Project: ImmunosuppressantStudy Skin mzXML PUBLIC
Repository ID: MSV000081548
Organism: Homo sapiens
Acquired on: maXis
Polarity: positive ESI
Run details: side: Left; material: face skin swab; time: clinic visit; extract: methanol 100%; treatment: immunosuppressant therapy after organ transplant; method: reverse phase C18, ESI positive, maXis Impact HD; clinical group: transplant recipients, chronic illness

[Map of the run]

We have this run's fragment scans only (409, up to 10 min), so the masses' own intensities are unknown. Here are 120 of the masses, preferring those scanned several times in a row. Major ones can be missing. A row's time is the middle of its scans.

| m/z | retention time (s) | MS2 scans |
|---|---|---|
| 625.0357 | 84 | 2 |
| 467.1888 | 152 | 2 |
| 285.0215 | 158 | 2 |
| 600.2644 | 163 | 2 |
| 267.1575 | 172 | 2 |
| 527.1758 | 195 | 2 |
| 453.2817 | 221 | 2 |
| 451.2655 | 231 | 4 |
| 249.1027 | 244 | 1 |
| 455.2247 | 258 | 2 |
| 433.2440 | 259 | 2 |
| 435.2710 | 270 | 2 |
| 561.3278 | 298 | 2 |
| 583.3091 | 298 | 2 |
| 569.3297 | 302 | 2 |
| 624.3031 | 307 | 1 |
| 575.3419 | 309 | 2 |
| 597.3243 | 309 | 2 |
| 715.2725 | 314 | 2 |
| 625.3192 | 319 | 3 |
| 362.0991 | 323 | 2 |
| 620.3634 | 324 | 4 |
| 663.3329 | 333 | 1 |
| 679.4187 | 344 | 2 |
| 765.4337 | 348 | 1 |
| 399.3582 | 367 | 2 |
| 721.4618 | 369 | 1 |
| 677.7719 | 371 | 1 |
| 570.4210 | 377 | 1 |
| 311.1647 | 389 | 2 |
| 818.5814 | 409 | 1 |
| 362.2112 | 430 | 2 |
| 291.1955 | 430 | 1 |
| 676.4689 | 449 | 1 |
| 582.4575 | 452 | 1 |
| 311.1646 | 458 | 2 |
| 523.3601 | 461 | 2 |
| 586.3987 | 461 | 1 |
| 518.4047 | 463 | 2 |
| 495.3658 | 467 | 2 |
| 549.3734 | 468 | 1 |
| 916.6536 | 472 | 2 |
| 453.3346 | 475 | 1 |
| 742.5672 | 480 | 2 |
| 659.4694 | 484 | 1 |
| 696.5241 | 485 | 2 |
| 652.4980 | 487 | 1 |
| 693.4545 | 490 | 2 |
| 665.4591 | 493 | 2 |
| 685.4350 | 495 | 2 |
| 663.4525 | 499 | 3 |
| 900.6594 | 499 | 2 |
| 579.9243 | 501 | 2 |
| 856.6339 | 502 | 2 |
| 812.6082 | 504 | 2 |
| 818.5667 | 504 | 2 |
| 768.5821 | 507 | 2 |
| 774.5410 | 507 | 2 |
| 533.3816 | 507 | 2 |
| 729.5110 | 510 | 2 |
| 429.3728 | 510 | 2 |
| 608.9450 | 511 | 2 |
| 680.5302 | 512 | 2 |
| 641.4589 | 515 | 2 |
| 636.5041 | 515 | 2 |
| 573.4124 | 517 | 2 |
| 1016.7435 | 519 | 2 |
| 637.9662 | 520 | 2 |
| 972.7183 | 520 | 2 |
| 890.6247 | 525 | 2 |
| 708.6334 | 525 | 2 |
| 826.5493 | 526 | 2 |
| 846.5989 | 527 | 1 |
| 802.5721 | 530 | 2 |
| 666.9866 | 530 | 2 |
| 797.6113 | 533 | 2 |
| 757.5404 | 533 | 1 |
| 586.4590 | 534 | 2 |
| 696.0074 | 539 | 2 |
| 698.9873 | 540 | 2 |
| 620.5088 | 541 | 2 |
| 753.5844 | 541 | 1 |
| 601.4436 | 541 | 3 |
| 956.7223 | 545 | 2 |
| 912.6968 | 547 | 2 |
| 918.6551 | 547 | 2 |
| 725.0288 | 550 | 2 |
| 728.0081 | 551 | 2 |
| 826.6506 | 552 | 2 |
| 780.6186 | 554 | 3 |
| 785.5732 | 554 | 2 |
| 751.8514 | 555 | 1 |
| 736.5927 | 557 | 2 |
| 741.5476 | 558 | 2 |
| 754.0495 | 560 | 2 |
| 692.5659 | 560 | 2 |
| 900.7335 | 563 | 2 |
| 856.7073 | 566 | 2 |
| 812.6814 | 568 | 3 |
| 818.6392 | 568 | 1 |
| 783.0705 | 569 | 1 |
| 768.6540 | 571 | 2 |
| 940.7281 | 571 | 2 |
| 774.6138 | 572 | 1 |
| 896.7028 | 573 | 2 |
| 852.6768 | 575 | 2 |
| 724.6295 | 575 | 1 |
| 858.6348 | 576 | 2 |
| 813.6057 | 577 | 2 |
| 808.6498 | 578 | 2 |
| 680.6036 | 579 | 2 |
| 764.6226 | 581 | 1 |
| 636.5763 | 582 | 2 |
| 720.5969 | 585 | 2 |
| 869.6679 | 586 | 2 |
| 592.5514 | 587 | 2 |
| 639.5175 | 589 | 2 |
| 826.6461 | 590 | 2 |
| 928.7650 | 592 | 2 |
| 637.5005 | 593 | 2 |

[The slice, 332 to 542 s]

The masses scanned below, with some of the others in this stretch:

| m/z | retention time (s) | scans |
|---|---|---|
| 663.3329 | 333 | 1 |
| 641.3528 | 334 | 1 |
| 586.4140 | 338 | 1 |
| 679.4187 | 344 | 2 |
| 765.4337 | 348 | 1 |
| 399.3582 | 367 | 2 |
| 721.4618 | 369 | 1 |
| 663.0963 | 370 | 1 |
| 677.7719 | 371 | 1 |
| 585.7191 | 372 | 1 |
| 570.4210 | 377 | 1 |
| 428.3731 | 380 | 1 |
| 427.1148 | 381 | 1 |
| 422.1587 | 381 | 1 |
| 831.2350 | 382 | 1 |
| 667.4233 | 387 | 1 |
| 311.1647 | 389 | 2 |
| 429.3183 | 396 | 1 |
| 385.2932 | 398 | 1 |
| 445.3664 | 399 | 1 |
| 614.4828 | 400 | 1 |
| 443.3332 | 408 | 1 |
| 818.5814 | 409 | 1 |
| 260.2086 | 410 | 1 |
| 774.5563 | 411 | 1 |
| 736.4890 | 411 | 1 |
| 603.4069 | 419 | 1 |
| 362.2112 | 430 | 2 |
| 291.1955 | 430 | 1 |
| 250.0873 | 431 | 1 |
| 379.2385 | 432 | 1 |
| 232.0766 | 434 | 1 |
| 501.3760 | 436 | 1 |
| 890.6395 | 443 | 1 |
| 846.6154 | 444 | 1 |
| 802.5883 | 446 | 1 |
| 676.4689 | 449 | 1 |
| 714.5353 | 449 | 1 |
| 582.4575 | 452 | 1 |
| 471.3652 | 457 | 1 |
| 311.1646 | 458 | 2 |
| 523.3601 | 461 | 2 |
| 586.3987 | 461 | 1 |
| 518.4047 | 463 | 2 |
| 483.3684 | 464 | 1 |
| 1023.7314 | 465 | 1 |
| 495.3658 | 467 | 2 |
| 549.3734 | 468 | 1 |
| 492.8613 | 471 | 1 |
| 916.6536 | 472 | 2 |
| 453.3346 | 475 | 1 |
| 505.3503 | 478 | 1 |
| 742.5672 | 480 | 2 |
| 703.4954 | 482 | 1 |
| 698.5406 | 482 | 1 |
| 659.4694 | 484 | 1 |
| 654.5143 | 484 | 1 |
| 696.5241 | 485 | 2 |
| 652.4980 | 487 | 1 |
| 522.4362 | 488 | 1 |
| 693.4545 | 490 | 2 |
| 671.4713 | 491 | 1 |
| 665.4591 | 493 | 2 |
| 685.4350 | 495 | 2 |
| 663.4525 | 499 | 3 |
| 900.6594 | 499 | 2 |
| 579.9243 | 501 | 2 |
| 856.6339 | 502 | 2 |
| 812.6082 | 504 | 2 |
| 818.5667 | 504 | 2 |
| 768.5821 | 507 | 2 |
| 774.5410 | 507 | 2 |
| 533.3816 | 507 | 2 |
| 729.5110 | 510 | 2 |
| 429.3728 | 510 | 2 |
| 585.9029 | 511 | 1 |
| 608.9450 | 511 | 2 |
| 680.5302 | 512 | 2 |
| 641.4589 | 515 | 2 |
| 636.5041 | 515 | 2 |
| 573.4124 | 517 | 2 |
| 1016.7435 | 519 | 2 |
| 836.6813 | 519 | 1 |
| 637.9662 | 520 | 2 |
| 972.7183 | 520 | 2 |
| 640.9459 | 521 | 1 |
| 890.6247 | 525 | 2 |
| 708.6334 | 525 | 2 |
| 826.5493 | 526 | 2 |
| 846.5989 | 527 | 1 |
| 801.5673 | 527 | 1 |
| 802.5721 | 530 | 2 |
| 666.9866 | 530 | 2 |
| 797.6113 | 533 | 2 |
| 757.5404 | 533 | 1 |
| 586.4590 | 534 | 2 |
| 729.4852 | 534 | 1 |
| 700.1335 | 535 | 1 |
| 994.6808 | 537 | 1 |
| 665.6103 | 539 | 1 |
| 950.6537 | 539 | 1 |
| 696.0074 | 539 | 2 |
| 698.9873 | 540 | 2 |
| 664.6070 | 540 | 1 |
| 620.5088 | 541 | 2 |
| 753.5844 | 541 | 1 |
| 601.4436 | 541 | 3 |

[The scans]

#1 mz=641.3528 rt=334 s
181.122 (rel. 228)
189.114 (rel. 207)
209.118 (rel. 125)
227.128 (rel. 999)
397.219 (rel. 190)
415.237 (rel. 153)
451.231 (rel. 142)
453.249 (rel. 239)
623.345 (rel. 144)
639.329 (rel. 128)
Precursor loses H2O to 623.345. C33H53O12+; most likely C33H52O12 as [M+H]+. No structure assigned. This scan alone may not settle the call. Estimated probability 0.80.

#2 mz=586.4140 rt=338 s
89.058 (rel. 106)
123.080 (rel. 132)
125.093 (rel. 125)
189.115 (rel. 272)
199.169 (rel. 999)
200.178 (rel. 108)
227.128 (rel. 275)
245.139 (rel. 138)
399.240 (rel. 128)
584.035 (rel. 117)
Best ion formula, uncertain: C28H60NO11+. This scan alone may not settle the call. Estimated probability 0.88.

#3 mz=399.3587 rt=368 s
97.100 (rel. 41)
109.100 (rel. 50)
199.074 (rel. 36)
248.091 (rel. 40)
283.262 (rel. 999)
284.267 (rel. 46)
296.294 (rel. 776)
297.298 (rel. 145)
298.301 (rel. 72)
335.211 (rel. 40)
C23H47N2O3+; most likely C23H46N2O3 as [M+H]+. No structure assigned. This scan alone may not settle the call. Estimated probability 0.87.
Structure candidates for C23H46N2O3 [M+H]+, most likely first:
  pendecamaine, CCCCCCCCCCCCCCCC(=O)NCCC[N+](C)(C)CC(=O)[O-], p=0.41
  other, p=0.59

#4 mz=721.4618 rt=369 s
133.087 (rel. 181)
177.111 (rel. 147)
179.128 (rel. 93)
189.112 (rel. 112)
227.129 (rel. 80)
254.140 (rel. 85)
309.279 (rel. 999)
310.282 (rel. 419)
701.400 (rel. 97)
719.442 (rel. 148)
Small ions: 133.087 C6H13O3+. Often a marker: 133.087 (polyethylene glycol unit); isomers are possible. No confident formula. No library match.

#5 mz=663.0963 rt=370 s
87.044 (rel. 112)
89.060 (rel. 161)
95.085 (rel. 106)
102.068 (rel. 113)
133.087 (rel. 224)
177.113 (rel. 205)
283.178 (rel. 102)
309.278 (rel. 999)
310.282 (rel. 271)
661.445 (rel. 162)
Best ion formula, uncertain: C27H28KO17+.

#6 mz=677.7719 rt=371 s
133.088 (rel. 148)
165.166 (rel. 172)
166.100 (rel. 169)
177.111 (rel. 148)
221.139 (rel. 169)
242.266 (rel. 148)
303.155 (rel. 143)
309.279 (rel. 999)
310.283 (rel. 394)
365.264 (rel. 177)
No confident formula. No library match.

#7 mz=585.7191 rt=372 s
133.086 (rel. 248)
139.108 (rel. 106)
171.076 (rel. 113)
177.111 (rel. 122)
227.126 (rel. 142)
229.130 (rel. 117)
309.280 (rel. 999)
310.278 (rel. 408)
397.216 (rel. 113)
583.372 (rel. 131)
Small ions: 133.086 C6H13O3+. Often a marker: 133.086 (polyethylene glycol unit); isomers are possible. No confident formula. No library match.

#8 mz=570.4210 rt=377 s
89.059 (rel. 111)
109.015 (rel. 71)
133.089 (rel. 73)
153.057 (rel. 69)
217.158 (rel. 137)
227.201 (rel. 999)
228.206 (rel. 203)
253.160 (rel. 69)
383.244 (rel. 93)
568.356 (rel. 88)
Best ion formula, uncertain: C28H60NO10+. Estimated probability 0.65.
Structure candidates for C28H56O10 [M+NH4]+, most likely first:
  CCCCCCCCCCCC(=O)OCCOCCOCCOCCOCCOCCOCCOCCO, p=0.43
  other, p=0.57

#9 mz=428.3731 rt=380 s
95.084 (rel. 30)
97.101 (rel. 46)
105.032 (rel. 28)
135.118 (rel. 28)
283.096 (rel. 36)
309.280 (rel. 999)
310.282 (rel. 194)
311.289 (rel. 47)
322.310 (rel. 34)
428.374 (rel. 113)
Ion formula C25H50NO4+; adduct and structure open. This scan alone may not settle the call. Estimated probability 0.91.

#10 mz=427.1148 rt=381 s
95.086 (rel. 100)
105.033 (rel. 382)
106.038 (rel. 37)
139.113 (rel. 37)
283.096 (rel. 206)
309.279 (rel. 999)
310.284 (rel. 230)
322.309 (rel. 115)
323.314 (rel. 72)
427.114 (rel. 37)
Best ion formula, uncertain: C24H20NaO6+. Much of the strong signal is not assigned to this ion.

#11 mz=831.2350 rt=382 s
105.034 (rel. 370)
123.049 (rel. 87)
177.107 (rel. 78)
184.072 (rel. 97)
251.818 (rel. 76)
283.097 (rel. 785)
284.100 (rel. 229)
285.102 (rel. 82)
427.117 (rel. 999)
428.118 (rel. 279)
C48H40NaO12+; most likely C24H20O6 as [2M+Na]+. No structure assigned. Another ion of the same compound would help confirm this. Estimated probability 0.72.

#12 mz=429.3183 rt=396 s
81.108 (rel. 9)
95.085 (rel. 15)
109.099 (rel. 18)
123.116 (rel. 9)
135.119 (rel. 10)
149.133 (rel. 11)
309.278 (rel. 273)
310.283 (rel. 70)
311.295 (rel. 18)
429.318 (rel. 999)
Tentatively Laureth-5, CCCCCCCCCCCCOCCOCCOCCOCCOCCO or a related isomer (C22H46O6, [M+Na]+). Estimated probability 0.53. Likely class: Organooxygen compounds. Another ion of the same compound would help confirm this.

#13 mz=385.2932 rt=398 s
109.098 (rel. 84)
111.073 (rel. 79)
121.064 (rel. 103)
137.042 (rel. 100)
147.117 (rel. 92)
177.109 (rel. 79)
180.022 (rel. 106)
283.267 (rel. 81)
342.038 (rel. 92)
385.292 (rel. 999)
Best ion formula, uncertain: C20H42NaO5+. Another ion of the same compound would help confirm this.

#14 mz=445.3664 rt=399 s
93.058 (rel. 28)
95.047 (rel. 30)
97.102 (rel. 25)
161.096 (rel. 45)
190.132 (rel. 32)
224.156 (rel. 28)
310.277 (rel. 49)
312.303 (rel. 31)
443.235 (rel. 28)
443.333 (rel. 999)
Best ion formula, uncertain: C29H49O3+. This scan alone may not settle the call. Much of the strong signal is not assigned to this ion.

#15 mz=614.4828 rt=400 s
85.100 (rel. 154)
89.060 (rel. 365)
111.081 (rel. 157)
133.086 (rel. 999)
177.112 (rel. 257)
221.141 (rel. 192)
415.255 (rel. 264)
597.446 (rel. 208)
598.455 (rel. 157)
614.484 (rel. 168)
Best ion formula, uncertain: C31H68NO10+. Estimated probability 0.58.
Structure candidates for C31H64O10 [M+NH4]+, most likely first:
  CCCCCCCCCCCCCOCCOCCOCCOCCOCCOCCOCCOCCOCCO, p=0.21
  other, p=0.79

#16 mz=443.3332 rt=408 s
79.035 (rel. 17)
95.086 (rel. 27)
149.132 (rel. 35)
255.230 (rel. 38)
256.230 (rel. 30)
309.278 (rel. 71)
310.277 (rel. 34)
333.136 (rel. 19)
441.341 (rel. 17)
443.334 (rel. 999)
Small ions: 149.132 C11H17+, 95.086 C7H11+. No confident formula. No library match.

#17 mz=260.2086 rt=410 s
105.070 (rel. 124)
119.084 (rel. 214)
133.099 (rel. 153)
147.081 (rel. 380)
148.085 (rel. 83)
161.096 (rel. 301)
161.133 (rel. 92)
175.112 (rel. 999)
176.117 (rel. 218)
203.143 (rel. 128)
No confident formula. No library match.

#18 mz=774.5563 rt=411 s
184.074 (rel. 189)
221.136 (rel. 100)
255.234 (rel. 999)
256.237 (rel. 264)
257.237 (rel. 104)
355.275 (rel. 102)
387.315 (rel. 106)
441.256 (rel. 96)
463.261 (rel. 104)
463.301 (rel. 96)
Ion formula C38H80NO14+; adduct and structure open. This scan alone may not settle the call.

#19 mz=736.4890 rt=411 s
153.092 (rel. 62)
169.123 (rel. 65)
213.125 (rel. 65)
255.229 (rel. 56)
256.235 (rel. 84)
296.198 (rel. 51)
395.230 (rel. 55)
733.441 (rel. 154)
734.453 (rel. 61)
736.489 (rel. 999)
Small ions: 153.092 C9H13O2+. No confident formula. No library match.

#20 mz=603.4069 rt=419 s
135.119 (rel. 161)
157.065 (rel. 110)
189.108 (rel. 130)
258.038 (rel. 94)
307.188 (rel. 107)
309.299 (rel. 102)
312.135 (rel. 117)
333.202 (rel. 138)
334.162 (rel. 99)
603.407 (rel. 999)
Best ion formula, uncertain: C30H60NaO10+. Another ion of the same compound would help confirm this.

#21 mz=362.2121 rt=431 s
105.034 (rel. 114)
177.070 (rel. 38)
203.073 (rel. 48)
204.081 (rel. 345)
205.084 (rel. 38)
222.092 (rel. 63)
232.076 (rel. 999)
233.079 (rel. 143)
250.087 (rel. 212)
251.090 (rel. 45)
C24H27NO2, seen as [M+H]+. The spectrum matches Octocrylene, CCCCC(CC)COC(=O)C(C#N)=C(c1ccccc1)c1ccccc1 (MSI level 2). (Benzenoids > Benzene and substituted derivatives)

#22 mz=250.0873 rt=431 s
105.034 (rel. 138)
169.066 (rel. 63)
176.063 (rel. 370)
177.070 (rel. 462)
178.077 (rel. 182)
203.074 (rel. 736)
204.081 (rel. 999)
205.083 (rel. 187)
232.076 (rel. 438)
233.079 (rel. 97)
[M+H]+ of C16H11NO2. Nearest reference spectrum 2-Cyano-3,3-diphenylacrylic acid, N#CC(C(=O)O)=C(c1ccccc1)c1ccccc1; the fit is partial, so an isomer is as likely.

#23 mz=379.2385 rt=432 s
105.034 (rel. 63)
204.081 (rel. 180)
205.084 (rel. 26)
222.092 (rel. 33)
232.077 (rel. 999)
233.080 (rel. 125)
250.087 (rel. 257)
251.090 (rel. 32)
Comes out with scan 21, and together they fit one molecule, C24H27NO2, as [M+H]+ there and [M+NH4]+ here. [M+NH4]+ of C24H27NO2; best candidate, uncertain: Octocrylene, CCCCC(CC)COC(=O)C(C#N)=C(c1ccccc1)c1ccccc1. Much of the strong signal is not assigned to this ion.

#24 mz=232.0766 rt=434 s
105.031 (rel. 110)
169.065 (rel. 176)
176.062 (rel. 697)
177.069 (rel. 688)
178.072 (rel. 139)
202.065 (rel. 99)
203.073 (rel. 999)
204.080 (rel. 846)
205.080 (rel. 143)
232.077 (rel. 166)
Elutes with scan 22, and the two masses fit one molecule, C16H11NO2, as [M+H]+ there and [M+H-H2O]+ here. So this ion is probably C16H10NO+.

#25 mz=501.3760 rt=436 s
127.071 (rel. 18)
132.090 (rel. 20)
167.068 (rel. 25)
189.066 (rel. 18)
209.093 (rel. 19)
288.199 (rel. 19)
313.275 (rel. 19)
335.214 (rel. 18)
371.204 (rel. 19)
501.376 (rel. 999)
Best ion formula, uncertain: C26H54NaO7+. Another ion of the same compound would help confirm this.

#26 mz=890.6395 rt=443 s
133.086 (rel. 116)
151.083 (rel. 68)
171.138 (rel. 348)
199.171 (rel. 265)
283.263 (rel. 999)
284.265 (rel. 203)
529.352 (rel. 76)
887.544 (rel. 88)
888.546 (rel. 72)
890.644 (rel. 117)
Tentatively CCCCCCCCCCCCCCCC(=O)OCCOCCOCCOCCOCCOCCOCCOCCOCCOCCOCCOCCOCCOCCO or a related isomer (C44H88O16, [M+NH4]+). This scan alone may not settle the call. Estimated probability 0.69.

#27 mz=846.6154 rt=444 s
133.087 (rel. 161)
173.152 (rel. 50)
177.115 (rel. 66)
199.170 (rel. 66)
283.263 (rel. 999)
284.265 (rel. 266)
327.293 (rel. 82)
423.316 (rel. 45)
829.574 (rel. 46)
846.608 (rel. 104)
Tentatively CCCCCCCCCCCCCCCC(=O)OCCOCCOCCOCCOCCOCCOCCOCCOCCOCCOCCOCCOCCO or a related isomer (C42H84O15, [M+NH4]+). This scan alone may not settle the call. Estimated probability 0.69.

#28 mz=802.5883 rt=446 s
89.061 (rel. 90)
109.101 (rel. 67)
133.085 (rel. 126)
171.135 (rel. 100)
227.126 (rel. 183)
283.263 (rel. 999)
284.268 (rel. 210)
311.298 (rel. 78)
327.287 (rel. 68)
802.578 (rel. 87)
Tentatively CCCCCCCCCCCCCCCC(=O)OCCOCCOCCOCCOCCOCCOCCOCCOCCOCCOCCOCCO or a related isomer (C40H80O14, [M+NH4]+). This scan alone may not settle the call. Estimated probability 0.62.

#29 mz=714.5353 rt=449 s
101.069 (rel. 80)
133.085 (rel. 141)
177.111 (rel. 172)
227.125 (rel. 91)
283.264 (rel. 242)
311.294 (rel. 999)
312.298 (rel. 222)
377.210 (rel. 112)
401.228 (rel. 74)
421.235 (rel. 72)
Tentatively CCCCCCCCCCCCCCCC(=O)OCCOCCOCCOCCOCCOCCOCCOCCOCCOCCO or a related isomer (C36H72O12, [M+NH4]+). Estimated probability 0.69. Likely class: Fatty Acyls. This scan alone may not settle the call.

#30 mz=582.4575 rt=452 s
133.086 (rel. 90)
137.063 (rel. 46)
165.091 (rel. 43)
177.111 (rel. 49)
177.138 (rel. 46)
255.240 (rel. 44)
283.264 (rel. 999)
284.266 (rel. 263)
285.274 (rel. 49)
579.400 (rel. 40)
Best ion formula, uncertain: C30H64NO9+. Estimated probability 0.55.

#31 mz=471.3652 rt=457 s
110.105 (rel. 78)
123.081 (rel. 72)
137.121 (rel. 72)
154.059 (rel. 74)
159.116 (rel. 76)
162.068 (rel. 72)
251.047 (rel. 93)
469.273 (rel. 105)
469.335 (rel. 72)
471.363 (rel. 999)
Best ion formula, uncertain: C25H52NaO6+. Another ion of the same compound would help confirm this.

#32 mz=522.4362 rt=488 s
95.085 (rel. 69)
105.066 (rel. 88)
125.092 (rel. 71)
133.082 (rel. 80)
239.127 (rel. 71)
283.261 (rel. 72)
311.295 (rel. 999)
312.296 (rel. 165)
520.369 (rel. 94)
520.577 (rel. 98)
Ion formula C28H60NO7+; adduct and structure open. This scan alone may not settle the call. Much of the strong signal is not assigned to this ion.

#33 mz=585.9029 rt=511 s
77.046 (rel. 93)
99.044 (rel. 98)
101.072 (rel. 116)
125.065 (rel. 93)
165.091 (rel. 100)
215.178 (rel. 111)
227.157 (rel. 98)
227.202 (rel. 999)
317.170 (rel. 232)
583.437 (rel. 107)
Small ions: 101.072 C4H9N2O+. No confident formula. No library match.

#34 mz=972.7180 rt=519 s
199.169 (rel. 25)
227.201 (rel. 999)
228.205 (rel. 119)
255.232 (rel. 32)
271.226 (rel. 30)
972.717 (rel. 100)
C50H102NO16+; most likely C50H98O16 as [M+NH4]+. No structure assigned. Estimated probability 0.92. Likely class: Glycerolipids.

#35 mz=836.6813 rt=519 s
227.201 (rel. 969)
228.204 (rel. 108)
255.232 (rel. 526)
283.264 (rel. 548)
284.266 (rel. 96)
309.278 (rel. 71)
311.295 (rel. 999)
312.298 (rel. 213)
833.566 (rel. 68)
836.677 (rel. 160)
Tentatively CCCCCCCCCCCCCCCCCC(=O)OCCOCCOCCOCCOCCOCCOCCOCCOC(=O)CCCCCCCCCCC or a related isomer (C46H90O11, [M+NH4]+). Estimated probability 0.51.

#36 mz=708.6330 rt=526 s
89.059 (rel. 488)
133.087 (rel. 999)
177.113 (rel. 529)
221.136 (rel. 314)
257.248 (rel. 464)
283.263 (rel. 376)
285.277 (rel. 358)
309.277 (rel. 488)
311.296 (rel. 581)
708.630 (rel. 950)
C40H86NO8+; most likely C40H82O8 as [M+NH4]+. No structure assigned. Estimated probability 0.91. Likely class: Organooxygen compounds.
Structure candidates for C40H82O8 [M+NH4]+, most likely first:
  CCCCCCCCCCCCCCOCCOCCOCCOCCOCCOCCOCCOCCCCCCCCCCCC (in silico), p=0.15
  other, p=0.85

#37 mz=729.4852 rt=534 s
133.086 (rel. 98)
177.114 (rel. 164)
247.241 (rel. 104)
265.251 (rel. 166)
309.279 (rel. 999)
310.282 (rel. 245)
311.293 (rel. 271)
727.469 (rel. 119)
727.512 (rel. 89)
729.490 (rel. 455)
No confident formula. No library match.

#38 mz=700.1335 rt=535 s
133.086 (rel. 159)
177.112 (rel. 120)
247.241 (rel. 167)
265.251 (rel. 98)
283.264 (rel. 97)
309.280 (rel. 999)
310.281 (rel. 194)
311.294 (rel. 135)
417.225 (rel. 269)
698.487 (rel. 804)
No confident formula. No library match.

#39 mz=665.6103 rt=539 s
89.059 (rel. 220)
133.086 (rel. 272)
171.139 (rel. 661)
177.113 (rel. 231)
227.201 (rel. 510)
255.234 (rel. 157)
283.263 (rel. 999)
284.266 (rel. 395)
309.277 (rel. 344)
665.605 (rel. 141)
Small ions: 171.139 C10H19O2+, 133.086 C6H13O3+, 89.059 C4H9O2+. Often a marker: 133.086 (polyethylene glycol unit), 89.059 (polyethylene glycol unit); isomers are possible. No confident formula. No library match.

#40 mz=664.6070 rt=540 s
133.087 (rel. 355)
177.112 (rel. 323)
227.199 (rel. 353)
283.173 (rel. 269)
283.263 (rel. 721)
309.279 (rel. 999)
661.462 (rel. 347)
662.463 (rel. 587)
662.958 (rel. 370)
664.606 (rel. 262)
Small ions: 133.087 C6H13O3+. Often a marker: 133.087 (polyethylene glycol unit); isomers are possible. No confident formula. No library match.

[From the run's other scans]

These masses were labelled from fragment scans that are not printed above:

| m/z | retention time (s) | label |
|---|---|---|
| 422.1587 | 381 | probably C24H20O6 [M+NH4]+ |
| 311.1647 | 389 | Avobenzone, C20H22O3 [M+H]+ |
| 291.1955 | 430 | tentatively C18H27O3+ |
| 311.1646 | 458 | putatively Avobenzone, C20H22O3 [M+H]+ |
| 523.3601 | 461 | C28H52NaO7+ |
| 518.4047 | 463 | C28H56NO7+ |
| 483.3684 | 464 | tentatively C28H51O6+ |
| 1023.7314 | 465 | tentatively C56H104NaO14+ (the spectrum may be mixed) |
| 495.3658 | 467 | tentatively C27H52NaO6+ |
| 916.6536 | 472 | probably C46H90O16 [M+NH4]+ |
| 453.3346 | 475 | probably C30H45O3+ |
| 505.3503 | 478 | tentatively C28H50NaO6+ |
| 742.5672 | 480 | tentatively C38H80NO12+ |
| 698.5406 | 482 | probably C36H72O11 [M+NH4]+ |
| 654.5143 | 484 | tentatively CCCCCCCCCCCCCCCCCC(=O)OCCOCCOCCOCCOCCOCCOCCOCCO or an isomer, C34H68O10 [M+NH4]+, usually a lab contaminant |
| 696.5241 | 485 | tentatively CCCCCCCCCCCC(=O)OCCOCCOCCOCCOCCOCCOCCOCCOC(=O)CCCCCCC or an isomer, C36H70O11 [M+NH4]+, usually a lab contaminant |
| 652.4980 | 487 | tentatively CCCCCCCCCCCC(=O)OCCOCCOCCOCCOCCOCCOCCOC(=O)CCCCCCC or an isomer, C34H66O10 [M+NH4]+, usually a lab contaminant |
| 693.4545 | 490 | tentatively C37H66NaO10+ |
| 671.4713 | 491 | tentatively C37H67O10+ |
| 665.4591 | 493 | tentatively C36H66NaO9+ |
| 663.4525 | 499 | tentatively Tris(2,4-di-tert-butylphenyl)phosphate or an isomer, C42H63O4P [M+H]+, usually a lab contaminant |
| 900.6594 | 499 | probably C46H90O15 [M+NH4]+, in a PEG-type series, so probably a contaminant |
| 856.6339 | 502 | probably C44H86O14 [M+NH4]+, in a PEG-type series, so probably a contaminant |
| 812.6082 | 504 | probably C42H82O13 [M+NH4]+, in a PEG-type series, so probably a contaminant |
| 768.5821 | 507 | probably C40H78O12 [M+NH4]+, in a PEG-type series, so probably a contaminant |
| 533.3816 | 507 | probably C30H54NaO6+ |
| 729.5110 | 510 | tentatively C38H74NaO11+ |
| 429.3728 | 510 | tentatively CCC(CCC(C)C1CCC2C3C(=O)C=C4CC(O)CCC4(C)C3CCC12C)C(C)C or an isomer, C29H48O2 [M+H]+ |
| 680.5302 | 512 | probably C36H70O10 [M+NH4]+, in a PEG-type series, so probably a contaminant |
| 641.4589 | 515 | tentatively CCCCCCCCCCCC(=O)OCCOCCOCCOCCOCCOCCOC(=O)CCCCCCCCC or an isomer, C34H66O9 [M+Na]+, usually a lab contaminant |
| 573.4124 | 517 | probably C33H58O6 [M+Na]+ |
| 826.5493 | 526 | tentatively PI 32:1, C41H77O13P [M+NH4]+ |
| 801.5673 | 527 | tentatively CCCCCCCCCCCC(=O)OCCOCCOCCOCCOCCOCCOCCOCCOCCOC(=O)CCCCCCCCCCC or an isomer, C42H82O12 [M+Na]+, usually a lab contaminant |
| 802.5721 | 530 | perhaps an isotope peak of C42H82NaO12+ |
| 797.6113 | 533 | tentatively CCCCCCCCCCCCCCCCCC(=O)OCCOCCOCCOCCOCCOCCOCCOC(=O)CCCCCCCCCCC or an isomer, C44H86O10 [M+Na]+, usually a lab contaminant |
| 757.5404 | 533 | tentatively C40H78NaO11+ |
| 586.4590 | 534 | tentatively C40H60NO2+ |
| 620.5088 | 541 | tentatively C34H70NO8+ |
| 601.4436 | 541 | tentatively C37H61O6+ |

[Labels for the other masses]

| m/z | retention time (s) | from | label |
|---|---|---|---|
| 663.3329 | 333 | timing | probably [M+Na]+ of the molecule that gives 641.3528 (C33H52O12) |
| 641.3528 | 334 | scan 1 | probably C33H52O12 [M+H]+ |
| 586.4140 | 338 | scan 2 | tentatively C28H60NO11+ |
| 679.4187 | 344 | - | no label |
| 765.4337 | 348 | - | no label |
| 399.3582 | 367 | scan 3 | probably C23H46N2O3 [M+H]+ |
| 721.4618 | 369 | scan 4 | no label |
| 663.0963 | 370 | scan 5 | tentatively C27H28KO17+ |
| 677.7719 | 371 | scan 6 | no label |
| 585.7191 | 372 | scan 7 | no label |
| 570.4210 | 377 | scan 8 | tentatively C28H60NO10+ |
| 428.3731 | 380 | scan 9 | probably C25H50NO4+ |
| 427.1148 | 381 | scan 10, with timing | probably [M+Na]+ of the molecule that gives 422.1587 (C24H20O6) |
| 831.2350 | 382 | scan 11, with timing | probably [2M+Na]+ of the molecule that gives 422.1587 (C24H20O6) |
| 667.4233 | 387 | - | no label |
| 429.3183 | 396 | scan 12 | tentatively Laureth-5 or an isomer, C22H46O6 [M+Na]+, usually a lab contaminant |
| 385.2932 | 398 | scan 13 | tentatively C20H42NaO5+ |
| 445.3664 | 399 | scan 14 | tentatively C29H49O3+ (the spectrum may be mixed) |
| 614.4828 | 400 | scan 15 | tentatively C31H68NO10+ |
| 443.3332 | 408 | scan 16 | no label |
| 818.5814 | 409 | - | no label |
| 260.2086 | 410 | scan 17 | no label |
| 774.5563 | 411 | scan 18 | probably C38H80NO14+ |
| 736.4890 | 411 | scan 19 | no label |
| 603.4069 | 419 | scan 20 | tentatively C30H60NaO10+ |
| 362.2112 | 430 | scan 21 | putatively Octocrylene, C24H27NO2 [M+H]+, usually a lab contaminant |
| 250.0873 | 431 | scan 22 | tentatively 2-Cyano-3,3-diphenylacrylic acid or an isomer, C16H11NO2 [M+H]+ |
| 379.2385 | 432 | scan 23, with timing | probably [M+NH4]+ of the molecule that gives 362.2112 (putatively Octocrylene), usually a lab contaminant |
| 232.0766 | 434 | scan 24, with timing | probably [M+H-H2O]+ of the molecule that gives 250.0873 (tentatively 2-Cyano-3,3-diphenylacrylic acid or an isomer) |
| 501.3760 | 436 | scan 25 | tentatively C26H54NaO7+ |
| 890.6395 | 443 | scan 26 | tentatively CCCCCCCCCCCCCCCC(=O)OCCOCCOCCOCCOCCOCCOCCOCCOCCOCCOCCOCCOCCOCCO or an isomer, C44H88O16 [M+NH4]+, usually a lab contaminant |
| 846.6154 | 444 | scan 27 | tentatively CCCCCCCCCCCCCCCC(=O)OCCOCCOCCOCCOCCOCCOCCOCCOCCOCCOCCOCCOCCO or an isomer, C42H84O15 [M+NH4]+, usually a lab contaminant |
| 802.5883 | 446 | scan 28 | tentatively CCCCCCCCCCCCCCCC(=O)OCCOCCOCCOCCOCCOCCOCCOCCOCCOCCOCCOCCO or an isomer, C40H80O14 [M+NH4]+, usually a lab contaminant |
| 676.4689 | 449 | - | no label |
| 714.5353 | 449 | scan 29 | tentatively CCCCCCCCCCCCCCCC(=O)OCCOCCOCCOCCOCCOCCOCCOCCOCCOCCO or an isomer, C36H72O12 [M+NH4]+, usually a lab contaminant |
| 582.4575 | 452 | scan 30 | tentatively C30H64NO9+ |
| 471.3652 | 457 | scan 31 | tentatively C25H52NaO6+ |
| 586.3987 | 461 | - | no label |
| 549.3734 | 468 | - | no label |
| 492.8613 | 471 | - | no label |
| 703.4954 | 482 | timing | probably [M+Na]+ of the molecule that gives 698.5406 (C36H72O11) |
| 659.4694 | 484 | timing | probably [M+Na]+ of the molecule that gives 654.5143 (C34H68O10), usually a lab contaminant |
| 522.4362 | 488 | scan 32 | probably C28H60NO7+ (the spectrum may be mixed) |
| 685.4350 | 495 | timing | probably [M+Na]+ of the molecule that gives 663.4525 (tentatively Tris(2,4-di-tert-butylphenyl)phosphate or an isomer), usually a lab contaminant |
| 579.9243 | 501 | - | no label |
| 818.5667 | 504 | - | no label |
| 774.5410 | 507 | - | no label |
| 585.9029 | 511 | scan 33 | no label |
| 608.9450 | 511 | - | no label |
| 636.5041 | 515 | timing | probably [M+NH4]+ of the molecule that gives 641.4589 (C34H66O9), usually a lab contaminant |
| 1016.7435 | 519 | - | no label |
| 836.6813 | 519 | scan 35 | tentatively CCCCCCCCCCCCCCCCCC(=O)OCCOCCOCCOCCOCCOCCOCCOCCOC(=O)CCCCCCCCCCC or an isomer, C46H90O11 [M+NH4]+, usually a lab contaminant |
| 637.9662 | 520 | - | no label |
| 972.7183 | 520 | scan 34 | probably C50H98O16 [M+NH4]+ |
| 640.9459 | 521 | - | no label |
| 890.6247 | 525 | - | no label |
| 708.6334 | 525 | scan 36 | probably C40H82O8 [M+NH4]+ |
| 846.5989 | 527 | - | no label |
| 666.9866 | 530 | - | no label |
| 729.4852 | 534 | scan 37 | no label |
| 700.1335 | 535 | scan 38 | no label |
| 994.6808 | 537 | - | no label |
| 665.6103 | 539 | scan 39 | no label |
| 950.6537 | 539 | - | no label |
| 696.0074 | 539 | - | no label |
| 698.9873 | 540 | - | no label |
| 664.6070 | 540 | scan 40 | no label |
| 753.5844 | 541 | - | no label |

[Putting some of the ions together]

- At 334 s, 2 masses probably come from one molecule, C33H52O12: 641.3528 [M+H]+ and 663.3329 [M+Na]+.
- At 381 s, 3 masses probably come from one molecule, C24H20O6: 422.1587 [M+NH4]+, 427.1148 [M+Na]+ and 831.2350 [2M+Na]+.
- At 430 s, 2 masses probably come from one molecule, putatively Octocrylene (C24H27NO2), usually a lab contaminant: 362.2112 [M+H]+ and 379.2385 [M+NH4]+.
- At 431 s, 2 masses probably come from one molecule, tentatively 2-Cyano-3,3-diphenylacrylic acid or an isomer (C16H11NO2): 250.0873 [M+H]+ and 232.0766 [M+H-H2O]+.
- At 482 s, 2 masses probably come from one molecule, C36H72O11: 698.5406 [M+NH4]+ and 703.4954 [M+Na]+.
- At 484 s, 2 masses probably come from one molecule, tentatively CCCCCCCCCCCCCCCCCC(=O)OCCOCCOCCOCCOCCOCCOCCOCCO or an isomer (C34H68O10), usually a lab contaminant: 654.5143 [M+NH4]+ and 659.4694 [M+Na]+.
- At 499 s, 2 masses probably come from one molecule, tentatively Tris(2,4-di-tert-butylphenyl)phosphate or an isomer (C42H63O4P), usually a lab contaminant: 663.4525 [M+H]+ and 685.4350 [M+Na]+.
- At 515 s, 2 masses probably come from one molecule, tentatively CCCCCCCCCCCC(=O)OCCOCCOCCOCCOCCOCCOC(=O)CCCCCCCCC or an isomer (C34H66O9), usually a lab contaminant: 641.4589 [M+Na]+ and 636.5041 [M+NH4]+.